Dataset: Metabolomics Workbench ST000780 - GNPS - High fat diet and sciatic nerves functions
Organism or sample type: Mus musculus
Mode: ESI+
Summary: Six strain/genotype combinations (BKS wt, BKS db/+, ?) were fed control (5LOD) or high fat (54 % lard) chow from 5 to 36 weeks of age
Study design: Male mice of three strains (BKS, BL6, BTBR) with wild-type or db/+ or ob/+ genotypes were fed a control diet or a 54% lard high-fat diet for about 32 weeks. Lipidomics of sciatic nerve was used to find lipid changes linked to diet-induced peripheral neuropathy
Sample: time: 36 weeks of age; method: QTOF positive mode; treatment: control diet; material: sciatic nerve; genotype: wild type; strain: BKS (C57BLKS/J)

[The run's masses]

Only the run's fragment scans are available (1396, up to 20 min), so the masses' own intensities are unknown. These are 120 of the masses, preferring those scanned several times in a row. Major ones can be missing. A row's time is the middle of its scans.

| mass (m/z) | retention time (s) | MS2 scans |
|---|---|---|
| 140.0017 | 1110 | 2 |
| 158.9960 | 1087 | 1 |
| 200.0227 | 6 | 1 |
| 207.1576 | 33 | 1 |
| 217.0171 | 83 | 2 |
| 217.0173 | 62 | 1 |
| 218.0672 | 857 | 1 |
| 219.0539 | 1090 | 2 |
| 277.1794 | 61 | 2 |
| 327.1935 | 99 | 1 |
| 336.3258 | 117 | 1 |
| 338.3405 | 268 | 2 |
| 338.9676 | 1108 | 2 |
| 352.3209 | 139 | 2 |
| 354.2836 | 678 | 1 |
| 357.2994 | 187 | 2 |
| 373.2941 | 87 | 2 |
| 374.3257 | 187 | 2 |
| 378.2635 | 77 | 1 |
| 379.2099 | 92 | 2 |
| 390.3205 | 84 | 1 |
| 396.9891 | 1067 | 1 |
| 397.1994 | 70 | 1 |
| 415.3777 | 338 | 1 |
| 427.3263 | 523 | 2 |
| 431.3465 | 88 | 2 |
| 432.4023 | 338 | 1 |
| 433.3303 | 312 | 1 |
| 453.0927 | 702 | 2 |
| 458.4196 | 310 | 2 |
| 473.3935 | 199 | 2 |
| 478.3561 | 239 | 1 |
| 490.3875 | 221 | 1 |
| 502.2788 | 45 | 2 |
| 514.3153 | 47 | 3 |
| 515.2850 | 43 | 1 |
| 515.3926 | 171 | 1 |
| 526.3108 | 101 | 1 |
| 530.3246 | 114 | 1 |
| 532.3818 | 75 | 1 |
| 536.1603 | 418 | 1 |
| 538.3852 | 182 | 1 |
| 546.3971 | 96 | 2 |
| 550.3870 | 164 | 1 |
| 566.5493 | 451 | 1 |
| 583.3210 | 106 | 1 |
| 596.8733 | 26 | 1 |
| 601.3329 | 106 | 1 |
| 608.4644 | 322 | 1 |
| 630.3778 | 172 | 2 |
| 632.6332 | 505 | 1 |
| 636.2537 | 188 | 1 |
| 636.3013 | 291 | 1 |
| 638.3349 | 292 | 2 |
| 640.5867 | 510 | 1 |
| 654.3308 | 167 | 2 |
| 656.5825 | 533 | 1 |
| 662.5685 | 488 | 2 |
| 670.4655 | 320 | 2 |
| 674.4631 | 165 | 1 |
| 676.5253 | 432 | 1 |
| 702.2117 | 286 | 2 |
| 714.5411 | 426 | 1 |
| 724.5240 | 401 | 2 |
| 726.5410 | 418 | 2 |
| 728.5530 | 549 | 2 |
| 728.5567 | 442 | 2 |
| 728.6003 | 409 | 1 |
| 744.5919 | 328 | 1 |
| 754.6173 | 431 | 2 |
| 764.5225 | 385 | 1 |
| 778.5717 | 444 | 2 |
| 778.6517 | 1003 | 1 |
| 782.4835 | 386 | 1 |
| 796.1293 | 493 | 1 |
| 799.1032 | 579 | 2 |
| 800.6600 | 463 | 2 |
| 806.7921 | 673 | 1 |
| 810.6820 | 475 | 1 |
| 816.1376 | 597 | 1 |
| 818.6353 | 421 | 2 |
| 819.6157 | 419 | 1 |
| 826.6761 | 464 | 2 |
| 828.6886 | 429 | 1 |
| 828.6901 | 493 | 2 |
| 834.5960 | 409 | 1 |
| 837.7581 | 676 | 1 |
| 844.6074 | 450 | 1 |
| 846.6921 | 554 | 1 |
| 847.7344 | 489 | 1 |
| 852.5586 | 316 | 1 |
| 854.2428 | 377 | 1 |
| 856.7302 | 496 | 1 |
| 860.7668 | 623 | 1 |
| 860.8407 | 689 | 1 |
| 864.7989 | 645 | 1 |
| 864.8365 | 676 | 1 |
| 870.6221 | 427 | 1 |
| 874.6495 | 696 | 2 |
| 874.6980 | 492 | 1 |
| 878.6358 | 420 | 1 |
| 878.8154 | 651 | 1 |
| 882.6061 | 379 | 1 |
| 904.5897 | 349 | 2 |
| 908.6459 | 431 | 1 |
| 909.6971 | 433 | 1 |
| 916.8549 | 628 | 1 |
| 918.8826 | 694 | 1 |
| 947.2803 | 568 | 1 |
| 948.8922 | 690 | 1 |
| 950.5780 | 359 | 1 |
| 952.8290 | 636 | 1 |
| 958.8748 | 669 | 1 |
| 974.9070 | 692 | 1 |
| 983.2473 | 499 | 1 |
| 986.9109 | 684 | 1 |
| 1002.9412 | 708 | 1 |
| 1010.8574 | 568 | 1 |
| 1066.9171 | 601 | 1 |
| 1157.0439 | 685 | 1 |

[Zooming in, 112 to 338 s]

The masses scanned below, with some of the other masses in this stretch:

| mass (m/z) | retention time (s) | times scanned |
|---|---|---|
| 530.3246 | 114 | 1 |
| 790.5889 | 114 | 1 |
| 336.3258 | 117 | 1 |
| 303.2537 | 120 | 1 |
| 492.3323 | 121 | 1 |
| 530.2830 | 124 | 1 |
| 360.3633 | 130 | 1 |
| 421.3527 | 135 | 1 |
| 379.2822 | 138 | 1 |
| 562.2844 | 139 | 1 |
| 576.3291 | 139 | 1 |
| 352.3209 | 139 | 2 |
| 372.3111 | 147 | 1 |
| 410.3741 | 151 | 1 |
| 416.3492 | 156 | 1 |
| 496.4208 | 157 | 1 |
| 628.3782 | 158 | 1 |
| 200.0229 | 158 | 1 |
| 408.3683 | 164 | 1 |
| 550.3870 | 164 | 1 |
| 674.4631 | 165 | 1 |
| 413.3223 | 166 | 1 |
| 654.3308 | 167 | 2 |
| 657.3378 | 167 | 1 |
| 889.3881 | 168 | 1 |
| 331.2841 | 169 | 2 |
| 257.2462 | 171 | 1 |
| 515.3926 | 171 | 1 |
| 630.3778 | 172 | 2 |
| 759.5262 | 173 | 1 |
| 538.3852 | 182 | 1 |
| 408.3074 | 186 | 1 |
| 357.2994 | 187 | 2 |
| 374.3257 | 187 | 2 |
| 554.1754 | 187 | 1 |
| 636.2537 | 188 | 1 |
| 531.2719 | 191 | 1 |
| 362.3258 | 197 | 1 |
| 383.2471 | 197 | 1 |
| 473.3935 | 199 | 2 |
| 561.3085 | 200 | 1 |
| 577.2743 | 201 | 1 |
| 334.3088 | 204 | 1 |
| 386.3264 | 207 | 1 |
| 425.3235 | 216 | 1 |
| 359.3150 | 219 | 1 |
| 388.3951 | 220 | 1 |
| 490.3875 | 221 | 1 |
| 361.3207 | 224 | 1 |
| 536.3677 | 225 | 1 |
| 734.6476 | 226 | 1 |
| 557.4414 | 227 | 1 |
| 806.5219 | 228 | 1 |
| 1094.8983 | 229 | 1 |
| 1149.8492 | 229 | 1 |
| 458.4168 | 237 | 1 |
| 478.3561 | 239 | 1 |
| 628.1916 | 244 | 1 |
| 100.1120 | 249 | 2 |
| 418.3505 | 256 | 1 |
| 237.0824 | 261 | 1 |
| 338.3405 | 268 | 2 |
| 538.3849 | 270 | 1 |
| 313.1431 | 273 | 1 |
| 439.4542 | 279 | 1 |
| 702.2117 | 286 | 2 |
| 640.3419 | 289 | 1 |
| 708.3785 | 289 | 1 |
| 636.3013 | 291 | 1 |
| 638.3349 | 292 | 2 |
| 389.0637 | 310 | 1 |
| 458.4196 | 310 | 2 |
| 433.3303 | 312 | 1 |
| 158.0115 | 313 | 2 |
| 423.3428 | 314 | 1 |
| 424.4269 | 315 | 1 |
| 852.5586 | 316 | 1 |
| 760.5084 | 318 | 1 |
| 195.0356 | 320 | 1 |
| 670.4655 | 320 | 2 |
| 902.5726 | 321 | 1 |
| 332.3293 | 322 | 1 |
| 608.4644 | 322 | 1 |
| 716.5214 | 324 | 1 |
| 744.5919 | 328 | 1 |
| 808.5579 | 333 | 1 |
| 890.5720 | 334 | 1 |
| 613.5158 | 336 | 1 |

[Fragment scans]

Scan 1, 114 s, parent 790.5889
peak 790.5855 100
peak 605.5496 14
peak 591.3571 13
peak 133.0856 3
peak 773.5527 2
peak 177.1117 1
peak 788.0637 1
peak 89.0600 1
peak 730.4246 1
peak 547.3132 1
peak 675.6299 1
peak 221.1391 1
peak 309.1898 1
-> Tentative composition C39H84NO14+.
Assigned peaks:
790.5855 C39H84NO14+ precursor
591.3571 C26H55O14+ (loss of C13H29N)
309.1898 C14H29O7+
221.1391 C10H21O5+
177.1117 C8H17O4+
133.0856 C6H13O3+
89.0600 C4H9O2+

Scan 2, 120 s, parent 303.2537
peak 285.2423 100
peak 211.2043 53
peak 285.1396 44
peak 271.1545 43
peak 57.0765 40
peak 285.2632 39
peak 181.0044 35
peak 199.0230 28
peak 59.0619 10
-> Tentative composition C17H35O4+. This scan alone may not settle the call.

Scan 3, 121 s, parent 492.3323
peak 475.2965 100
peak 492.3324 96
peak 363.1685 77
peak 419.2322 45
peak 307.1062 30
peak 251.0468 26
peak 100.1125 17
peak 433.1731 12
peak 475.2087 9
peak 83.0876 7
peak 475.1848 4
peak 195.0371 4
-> By mass alone: 100.1125 C6H14N+. Candidate ion formulas, none certain: C28H46NO6+, score 0.17. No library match.

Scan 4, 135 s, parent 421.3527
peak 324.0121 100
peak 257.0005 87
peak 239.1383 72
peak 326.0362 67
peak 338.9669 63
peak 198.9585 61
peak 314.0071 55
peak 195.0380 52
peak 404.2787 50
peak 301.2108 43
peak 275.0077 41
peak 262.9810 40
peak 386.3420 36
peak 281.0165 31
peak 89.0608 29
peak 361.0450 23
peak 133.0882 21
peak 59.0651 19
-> Tentative composition C23H49O6+. This scan alone may not settle the call. Much of the strong signal is not assigned to this ion.

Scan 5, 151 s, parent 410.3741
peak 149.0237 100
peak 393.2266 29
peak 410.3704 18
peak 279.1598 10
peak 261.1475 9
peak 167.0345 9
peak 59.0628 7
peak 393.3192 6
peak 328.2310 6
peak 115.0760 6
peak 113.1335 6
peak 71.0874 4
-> By mass alone: 115.0760 C6H11O2+, 113.1335 C8H17+. Formula: undetermined. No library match.

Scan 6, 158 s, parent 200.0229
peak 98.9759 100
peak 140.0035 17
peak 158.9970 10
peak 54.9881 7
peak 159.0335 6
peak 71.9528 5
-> Reads as calcium adduct ion (CaC6H10NO4+).

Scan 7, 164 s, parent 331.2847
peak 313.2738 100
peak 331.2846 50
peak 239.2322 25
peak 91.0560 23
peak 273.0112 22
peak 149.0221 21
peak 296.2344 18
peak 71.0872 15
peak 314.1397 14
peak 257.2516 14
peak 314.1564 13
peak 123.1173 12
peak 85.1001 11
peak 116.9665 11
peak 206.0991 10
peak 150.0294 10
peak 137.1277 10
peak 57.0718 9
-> Ion C19H39O4+, likely [M+H]+ of C19H38O4; structure open.

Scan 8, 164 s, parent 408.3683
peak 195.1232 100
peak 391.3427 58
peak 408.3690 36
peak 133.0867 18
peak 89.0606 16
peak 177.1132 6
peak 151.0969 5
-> [M+NH4]+ of C22H46O5; a weak lead is 2-[2-[2-(2-tetradecoxyethoxy)ethoxy]ethoxy]ethanol, CCCCCCCCCCCCCCOCCOCCOCCOCCO or something close to it. Class: Organooxygen compounds.
Assigned peaks:
408.3690 C22H50NO5+ precursor
391.3427 C22H47O5+ (loss of NH3)
195.1232 C8H19O5+
151.0969 C6H15O4+

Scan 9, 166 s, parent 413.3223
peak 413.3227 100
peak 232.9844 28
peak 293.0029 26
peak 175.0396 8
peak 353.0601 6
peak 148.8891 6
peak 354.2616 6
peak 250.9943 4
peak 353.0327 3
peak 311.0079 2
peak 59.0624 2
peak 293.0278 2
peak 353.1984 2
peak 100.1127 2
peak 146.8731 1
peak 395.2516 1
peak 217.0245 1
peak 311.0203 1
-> Elutes with scan 8, and together they fit one molecule, C22H46O5, as [M+NH4]+ there and [M+Na]+ here. That would make the ion C22H46NaO5+.

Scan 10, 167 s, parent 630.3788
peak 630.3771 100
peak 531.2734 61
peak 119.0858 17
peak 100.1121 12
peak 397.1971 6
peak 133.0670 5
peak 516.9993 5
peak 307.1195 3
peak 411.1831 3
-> By mass alone: 119.0858 C9H11+, 100.1121 C6H14N+. Formula: undetermined. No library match.

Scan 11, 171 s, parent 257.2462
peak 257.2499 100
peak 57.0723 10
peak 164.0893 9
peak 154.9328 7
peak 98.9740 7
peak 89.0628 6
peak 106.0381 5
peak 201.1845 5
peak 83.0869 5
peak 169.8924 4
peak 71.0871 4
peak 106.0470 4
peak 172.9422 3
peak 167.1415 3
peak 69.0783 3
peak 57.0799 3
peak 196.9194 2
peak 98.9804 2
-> Precursor loses C4H8 to 201.1845. Formula: undetermined. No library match.

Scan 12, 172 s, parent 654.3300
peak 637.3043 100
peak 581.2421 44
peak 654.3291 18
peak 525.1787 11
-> Tentatively CC(C)(C)c1ccc(OP2(=O)OCC3(CO2)COP(=O)(Oc2ccc(C(C)(C)C)cc2C(C)(C)C)OC3)c(C(C)(C)C)c1 (C33H50O8P2, [M+NH4]+).
Ranked candidates for C33H50O8P2 [M+NH4]+:
CC(C)(C)c1ccc(OP2(=O)OCC3(CO2)COP(=O)(Oc2ccc(C(C)(C)C)cc2C(C)(C)C)OC3)c(C(C)(C)C)c1 (0.63)
none of these (0.37)
Assigned peaks:
654.3291 C33H54NO8P2+ precursor
637.3043 C33H51O8P2+ (loss of NH3)
581.2421 C29H43O8P2+ (loss of C4H11N)
525.1787 C25H35O8P2+ (loss of C8H19N)

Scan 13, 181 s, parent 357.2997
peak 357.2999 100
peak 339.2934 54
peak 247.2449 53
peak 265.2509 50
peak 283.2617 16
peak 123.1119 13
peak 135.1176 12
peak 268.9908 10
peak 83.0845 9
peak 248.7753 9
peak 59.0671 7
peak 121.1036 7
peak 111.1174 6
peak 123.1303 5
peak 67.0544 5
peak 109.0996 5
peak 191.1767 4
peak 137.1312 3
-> The ion is C21H41O4+. This scan alone may not settle the call.

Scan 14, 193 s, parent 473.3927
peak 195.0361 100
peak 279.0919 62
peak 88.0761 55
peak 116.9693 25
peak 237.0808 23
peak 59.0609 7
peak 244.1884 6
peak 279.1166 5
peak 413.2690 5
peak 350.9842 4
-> By mass alone: 88.0761 C4H10NO+, 59.0609 C2H7N2+. Formula: undetermined. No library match.

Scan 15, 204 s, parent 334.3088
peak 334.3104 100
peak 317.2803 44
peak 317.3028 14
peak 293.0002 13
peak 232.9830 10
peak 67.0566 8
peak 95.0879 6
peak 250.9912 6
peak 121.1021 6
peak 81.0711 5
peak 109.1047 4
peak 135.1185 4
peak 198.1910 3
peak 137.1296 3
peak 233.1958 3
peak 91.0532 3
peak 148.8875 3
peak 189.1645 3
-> The ion is C22H40NO+. This scan alone may not settle the call.

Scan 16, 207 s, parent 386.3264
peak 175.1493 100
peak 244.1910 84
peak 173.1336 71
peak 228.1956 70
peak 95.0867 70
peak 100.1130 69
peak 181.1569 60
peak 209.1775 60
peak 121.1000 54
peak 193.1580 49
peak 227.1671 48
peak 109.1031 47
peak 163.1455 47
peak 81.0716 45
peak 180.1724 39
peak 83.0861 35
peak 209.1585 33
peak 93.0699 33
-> Candidate ion formulas, none certain: C22H44NO4+, score 0.68. Under C22H44NO4+: peaks explained: 244.1910 C13H26NO3+, 228.1956 C13H26NO2+, 193.1580 C13H21O+, 175.1493 C13H19+, 173.1336 C13H17+, 100.1130 C6H14N+, 95.0867 C7H11+, 93.0699 C7H9+, 83.0861 C6H11+. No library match.

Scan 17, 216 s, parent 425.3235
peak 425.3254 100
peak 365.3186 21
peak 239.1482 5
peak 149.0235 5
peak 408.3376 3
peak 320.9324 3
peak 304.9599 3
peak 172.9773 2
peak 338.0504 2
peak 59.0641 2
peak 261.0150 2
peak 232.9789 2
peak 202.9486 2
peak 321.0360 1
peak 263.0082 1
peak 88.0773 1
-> Tentative composition C23H46NaO5+. This ion alone may not settle the call.

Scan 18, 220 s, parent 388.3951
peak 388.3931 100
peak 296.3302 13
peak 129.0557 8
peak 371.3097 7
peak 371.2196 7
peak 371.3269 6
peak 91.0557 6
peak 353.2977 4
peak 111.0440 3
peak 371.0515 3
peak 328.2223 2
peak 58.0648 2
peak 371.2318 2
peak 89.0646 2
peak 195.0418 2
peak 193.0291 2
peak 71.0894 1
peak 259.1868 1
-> By mass alone: 129.0557 C6H9O3+, 58.0648 C3H8N+. Formula: undetermined. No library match.

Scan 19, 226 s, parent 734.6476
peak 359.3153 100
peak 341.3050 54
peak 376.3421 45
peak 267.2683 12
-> A weak lead: MG 18:0, C21H42O4, [2M+NH4]+. This ion alone may not settle the call.
Assigned peaks:
376.3421 C21H46NO4+
359.3153 C21H43O4+
341.3050 C21H41O3+
267.2683 C18H35O+

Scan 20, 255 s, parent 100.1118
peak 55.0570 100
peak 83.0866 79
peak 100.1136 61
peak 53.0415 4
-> The ion is C6H14N+.

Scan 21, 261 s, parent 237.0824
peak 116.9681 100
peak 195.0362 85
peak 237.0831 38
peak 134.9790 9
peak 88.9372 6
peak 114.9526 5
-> Likely inorganic or metal-containing ion.

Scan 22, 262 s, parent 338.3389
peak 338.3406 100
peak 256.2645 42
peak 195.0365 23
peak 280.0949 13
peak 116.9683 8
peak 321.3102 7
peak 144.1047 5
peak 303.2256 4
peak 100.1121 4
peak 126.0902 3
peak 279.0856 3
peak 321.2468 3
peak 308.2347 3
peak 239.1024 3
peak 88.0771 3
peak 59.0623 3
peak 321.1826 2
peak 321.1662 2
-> [M+H]+ of C22H43NO; a weak lead is N-cyclohexylhexadecanamide, CCCCCCCCCCCCCCCC(=O)NC1CCCCC1 or something close to it.

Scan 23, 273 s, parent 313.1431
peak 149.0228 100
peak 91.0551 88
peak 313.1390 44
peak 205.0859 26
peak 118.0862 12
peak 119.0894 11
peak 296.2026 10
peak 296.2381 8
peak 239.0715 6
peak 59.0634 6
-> Likely Benzyl butyl phthalate, CCCCOC(=O)c1ccccc1C(=O)OCc1ccccc1 or a close isomer (C19H20O4, [M+H]+). Class: Benzene and substituted derivatives.
Ranked candidates for C19H20O4 [M+H]+:
Benzyl butyl phthalate, CCCCOC(=O)c1ccccc1C(=O)OCc1ccccc1 (0.44)
none of these (0.56)
Assigned peaks:
239.0715 C15H11O3+ (loss of C4H10O)
205.0859 C12H13O3+ (loss of C7H8O)
149.0228 C8H5O3+ (loss of C11H16O)
91.0551 C7H7+

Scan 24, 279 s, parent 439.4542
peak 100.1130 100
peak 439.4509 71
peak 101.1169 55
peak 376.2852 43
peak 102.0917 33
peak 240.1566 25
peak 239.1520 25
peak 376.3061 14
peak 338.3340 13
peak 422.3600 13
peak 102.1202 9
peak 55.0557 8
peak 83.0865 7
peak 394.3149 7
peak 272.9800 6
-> By mass alone: 100.1130 C6H14N+, 83.0865 C6H11+. Formula: undetermined. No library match.

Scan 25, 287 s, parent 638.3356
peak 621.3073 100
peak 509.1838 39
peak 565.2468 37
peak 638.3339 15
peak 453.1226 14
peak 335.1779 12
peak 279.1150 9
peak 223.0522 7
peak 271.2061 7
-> Tentative composition C33H54NO7P2+.
Ranked candidates for C33H50O7P2 [M+NH4]+:
CC(C)(C)c1ccc(OP2OCC3(CO2)COP(=O)(Oc2ccc(C(C)(C)C)cc2C(C)(C)C)OC3)c(C(C)(C)C)c1 (0.39)
none of these (0.61)
Assigned peaks:
638.3339 C33H54NO7P2+ precursor
621.3073 C33H51O7P2+ (loss of NH3)
565.2468 C29H43O7P2+ (loss of C4H11N)
509.1838 C25H35O7P2+ (loss of C8H19N)
453.1226 C21H27O7P2+ (loss of C12H27N)
279.1150 C15H20O3P+
271.2061 C19H27O+
223.0522 C11H12O3P+

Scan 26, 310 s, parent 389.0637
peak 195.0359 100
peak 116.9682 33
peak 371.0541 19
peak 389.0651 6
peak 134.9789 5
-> Possibly a dimer of the ion at 195.0359. Precursor loses H2O to 371.0541. Formula: undetermined. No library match.

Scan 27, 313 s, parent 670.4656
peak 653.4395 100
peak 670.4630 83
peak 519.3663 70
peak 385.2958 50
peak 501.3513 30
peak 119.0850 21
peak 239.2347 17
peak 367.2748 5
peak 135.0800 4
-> Precursor loses NH3 to 653.4395. By mass alone: 119.0850 C9H11+. Candidate ion formulas, none certain: C35H64N3O9+, score 0.09. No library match.

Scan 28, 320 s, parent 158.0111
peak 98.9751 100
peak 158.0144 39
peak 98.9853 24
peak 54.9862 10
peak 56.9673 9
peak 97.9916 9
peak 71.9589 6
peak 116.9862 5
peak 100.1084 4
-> Likely inorganic or metal-containing ion.

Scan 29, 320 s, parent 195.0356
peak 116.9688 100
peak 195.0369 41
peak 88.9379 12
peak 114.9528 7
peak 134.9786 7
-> Likely inorganic or metal-containing ion.

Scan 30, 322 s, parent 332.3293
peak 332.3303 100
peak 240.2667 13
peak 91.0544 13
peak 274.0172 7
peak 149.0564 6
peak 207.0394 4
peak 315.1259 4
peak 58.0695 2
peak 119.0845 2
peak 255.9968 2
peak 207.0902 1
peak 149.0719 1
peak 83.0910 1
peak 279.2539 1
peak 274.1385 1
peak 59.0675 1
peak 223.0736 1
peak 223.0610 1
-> Tentative composition C23H42N+. The call may need more than this one scan.

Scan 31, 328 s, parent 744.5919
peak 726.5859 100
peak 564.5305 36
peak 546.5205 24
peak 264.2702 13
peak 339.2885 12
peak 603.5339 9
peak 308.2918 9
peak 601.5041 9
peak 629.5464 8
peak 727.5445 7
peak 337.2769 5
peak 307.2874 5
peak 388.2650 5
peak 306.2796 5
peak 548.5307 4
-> A weak lead: HexCer 36:1;O3, C42H81NO9, [M+H]+.
Assigned peaks:
726.5859 C42H80NO8+ (loss of H2O)
603.5339 C39H71O4+
601.5041 C35H69O7+ (loss of C7H13NO2)
564.5305 C40H68O+•
388.2650 C27H34NO+
339.2885 C21H39O3+
306.2796 C20H36NO+
264.2702 C18H34N+

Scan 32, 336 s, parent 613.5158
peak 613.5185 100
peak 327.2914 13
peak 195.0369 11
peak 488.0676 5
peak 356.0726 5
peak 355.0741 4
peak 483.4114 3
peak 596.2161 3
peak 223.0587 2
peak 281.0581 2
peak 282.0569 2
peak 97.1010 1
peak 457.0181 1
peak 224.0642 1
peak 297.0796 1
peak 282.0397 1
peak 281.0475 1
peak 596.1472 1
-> Tentative composition C40H69O4+. This scan alone may not settle the call.

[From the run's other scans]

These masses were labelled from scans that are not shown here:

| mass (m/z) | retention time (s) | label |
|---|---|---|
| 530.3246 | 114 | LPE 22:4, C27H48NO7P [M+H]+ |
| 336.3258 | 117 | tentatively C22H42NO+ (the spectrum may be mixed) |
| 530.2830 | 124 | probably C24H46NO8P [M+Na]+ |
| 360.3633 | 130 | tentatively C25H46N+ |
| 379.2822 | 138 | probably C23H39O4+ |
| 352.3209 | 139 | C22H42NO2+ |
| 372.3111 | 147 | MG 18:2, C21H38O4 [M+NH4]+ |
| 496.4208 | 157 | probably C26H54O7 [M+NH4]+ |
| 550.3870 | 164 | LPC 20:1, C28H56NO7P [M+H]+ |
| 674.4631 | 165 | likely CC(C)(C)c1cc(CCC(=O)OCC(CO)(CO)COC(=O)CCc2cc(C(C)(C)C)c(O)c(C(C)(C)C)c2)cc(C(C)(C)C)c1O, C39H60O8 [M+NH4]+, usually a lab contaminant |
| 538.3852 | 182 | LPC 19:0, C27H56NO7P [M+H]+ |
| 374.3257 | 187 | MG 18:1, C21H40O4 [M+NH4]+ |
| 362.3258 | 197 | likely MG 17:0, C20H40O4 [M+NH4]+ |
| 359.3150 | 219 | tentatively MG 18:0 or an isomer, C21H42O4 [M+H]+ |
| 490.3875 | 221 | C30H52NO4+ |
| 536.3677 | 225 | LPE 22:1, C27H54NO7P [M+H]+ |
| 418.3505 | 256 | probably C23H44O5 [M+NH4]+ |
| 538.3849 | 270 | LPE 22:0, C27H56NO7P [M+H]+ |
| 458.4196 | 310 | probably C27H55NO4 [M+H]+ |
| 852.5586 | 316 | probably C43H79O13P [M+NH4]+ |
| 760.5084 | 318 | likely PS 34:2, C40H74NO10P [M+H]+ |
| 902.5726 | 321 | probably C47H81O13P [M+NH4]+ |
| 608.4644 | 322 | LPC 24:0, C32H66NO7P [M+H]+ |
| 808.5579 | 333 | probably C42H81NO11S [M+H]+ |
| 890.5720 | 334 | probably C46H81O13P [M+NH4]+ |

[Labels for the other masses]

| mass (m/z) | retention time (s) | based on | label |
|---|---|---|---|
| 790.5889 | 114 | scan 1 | tentatively C39H84NO14+ |
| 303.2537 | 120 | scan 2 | tentatively C17H35O4+ |
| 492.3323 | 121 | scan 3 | unassigned |
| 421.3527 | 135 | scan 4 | tentatively C23H49O6+ (the spectrum may be mixed) |
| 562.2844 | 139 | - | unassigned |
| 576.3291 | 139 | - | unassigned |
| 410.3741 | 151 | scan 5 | unassigned |
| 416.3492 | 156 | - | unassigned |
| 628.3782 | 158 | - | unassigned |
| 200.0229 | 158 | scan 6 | probably a calcium adduct ion |
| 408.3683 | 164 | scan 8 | tentatively 2-[2-[2-(2-tetradecoxyethoxy)ethoxy]ethoxy]ethanol or an isomer, C22H46O5 [M+NH4]+, usually a lab contaminant |
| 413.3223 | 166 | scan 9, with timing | probably [M+Na]+ of the molecule that gives 408.3683 (C22H46O5), usually a lab contaminant |
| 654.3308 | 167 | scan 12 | tentatively CC(C)(C)c1ccc(OP2(=O)OCC3(CO2)COP(=O)(Oc2ccc(C(C)(C)C)cc2C(C)(C)C)OC3)c(C(C)(C)C)c1, C33H50O8P2 [M+NH4]+, usually a lab contaminant |
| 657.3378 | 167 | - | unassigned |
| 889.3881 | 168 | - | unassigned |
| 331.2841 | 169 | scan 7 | probably C19H38O4 [M+H]+ |
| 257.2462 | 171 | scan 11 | unassigned |
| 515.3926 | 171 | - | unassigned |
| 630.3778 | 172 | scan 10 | unassigned |
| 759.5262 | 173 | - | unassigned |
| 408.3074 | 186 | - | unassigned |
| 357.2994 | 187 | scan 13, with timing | probably [M+H]+ of the molecule that gives 374.3257 (MG 18:1) |
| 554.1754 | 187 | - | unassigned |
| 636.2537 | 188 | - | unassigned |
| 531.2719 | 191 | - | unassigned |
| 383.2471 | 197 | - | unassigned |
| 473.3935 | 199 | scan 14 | unassigned |
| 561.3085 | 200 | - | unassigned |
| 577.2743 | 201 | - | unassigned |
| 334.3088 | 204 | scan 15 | probably C22H40NO+ |
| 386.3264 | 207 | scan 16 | unassigned |
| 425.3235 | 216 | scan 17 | tentatively C23H46NaO5+ |
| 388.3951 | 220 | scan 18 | unassigned |
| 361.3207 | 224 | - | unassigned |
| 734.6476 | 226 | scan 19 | tentatively MG 18:0, C21H42O4 [2M+NH4]+ |
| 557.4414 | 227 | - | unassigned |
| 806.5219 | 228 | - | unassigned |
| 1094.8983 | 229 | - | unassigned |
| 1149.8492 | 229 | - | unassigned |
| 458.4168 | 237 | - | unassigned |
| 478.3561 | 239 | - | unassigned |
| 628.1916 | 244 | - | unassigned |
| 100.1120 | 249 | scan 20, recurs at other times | probably C6H14N+ (perhaps background, or a peak's tail) |
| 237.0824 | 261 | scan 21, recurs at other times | probably an inorganic or metal-containing ion (perhaps background, or a peak's tail) |
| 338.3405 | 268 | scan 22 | tentatively N-cyclohexylhexadecanamide or an isomer, C22H43NO [M+H]+, usually a lab contaminant |
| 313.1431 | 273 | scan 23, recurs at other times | likely Benzyl butyl phthalate or an isomer, C19H20O4 [M+H]+, usually a lab contaminant (perhaps background, or a peak's tail) |
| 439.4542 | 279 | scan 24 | unassigned |
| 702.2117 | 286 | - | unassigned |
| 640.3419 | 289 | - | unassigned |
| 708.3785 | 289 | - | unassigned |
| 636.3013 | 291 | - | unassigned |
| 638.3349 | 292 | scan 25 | tentatively C33H54NO7P2+ |
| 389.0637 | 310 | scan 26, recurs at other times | unassigned (perhaps background, or a peak's tail) |
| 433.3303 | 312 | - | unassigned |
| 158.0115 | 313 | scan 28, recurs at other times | probably an inorganic or metal-containing ion (perhaps background, or a peak's tail) |
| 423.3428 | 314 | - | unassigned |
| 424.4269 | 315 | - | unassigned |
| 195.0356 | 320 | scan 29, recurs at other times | probably an inorganic or metal-containing ion (perhaps background, or a peak's tail) |
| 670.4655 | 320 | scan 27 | unassigned |
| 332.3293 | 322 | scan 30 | tentatively C23H42N+ |
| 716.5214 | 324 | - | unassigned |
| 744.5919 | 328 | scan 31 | tentatively HexCer 36:1;O3, C42H81NO9 [M+H]+ |
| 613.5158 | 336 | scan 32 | tentatively C40H69O4+ |

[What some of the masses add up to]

- At 164 s, 2 masses probably come from one molecule, tentatively 2-[2-[2-(2-tetradecoxyethoxy)ethoxy]ethoxy]ethanol or an isomer (C22H46O5), usually a lab contaminant: 408.3683 [M+NH4]+ and 413.3223 [M+Na]+.
- At 187 s, 2 masses probably come from one molecule, MG 18:1 (C21H40O4): 374.3257 [M+NH4]+ and 357.2994 [M+H]+.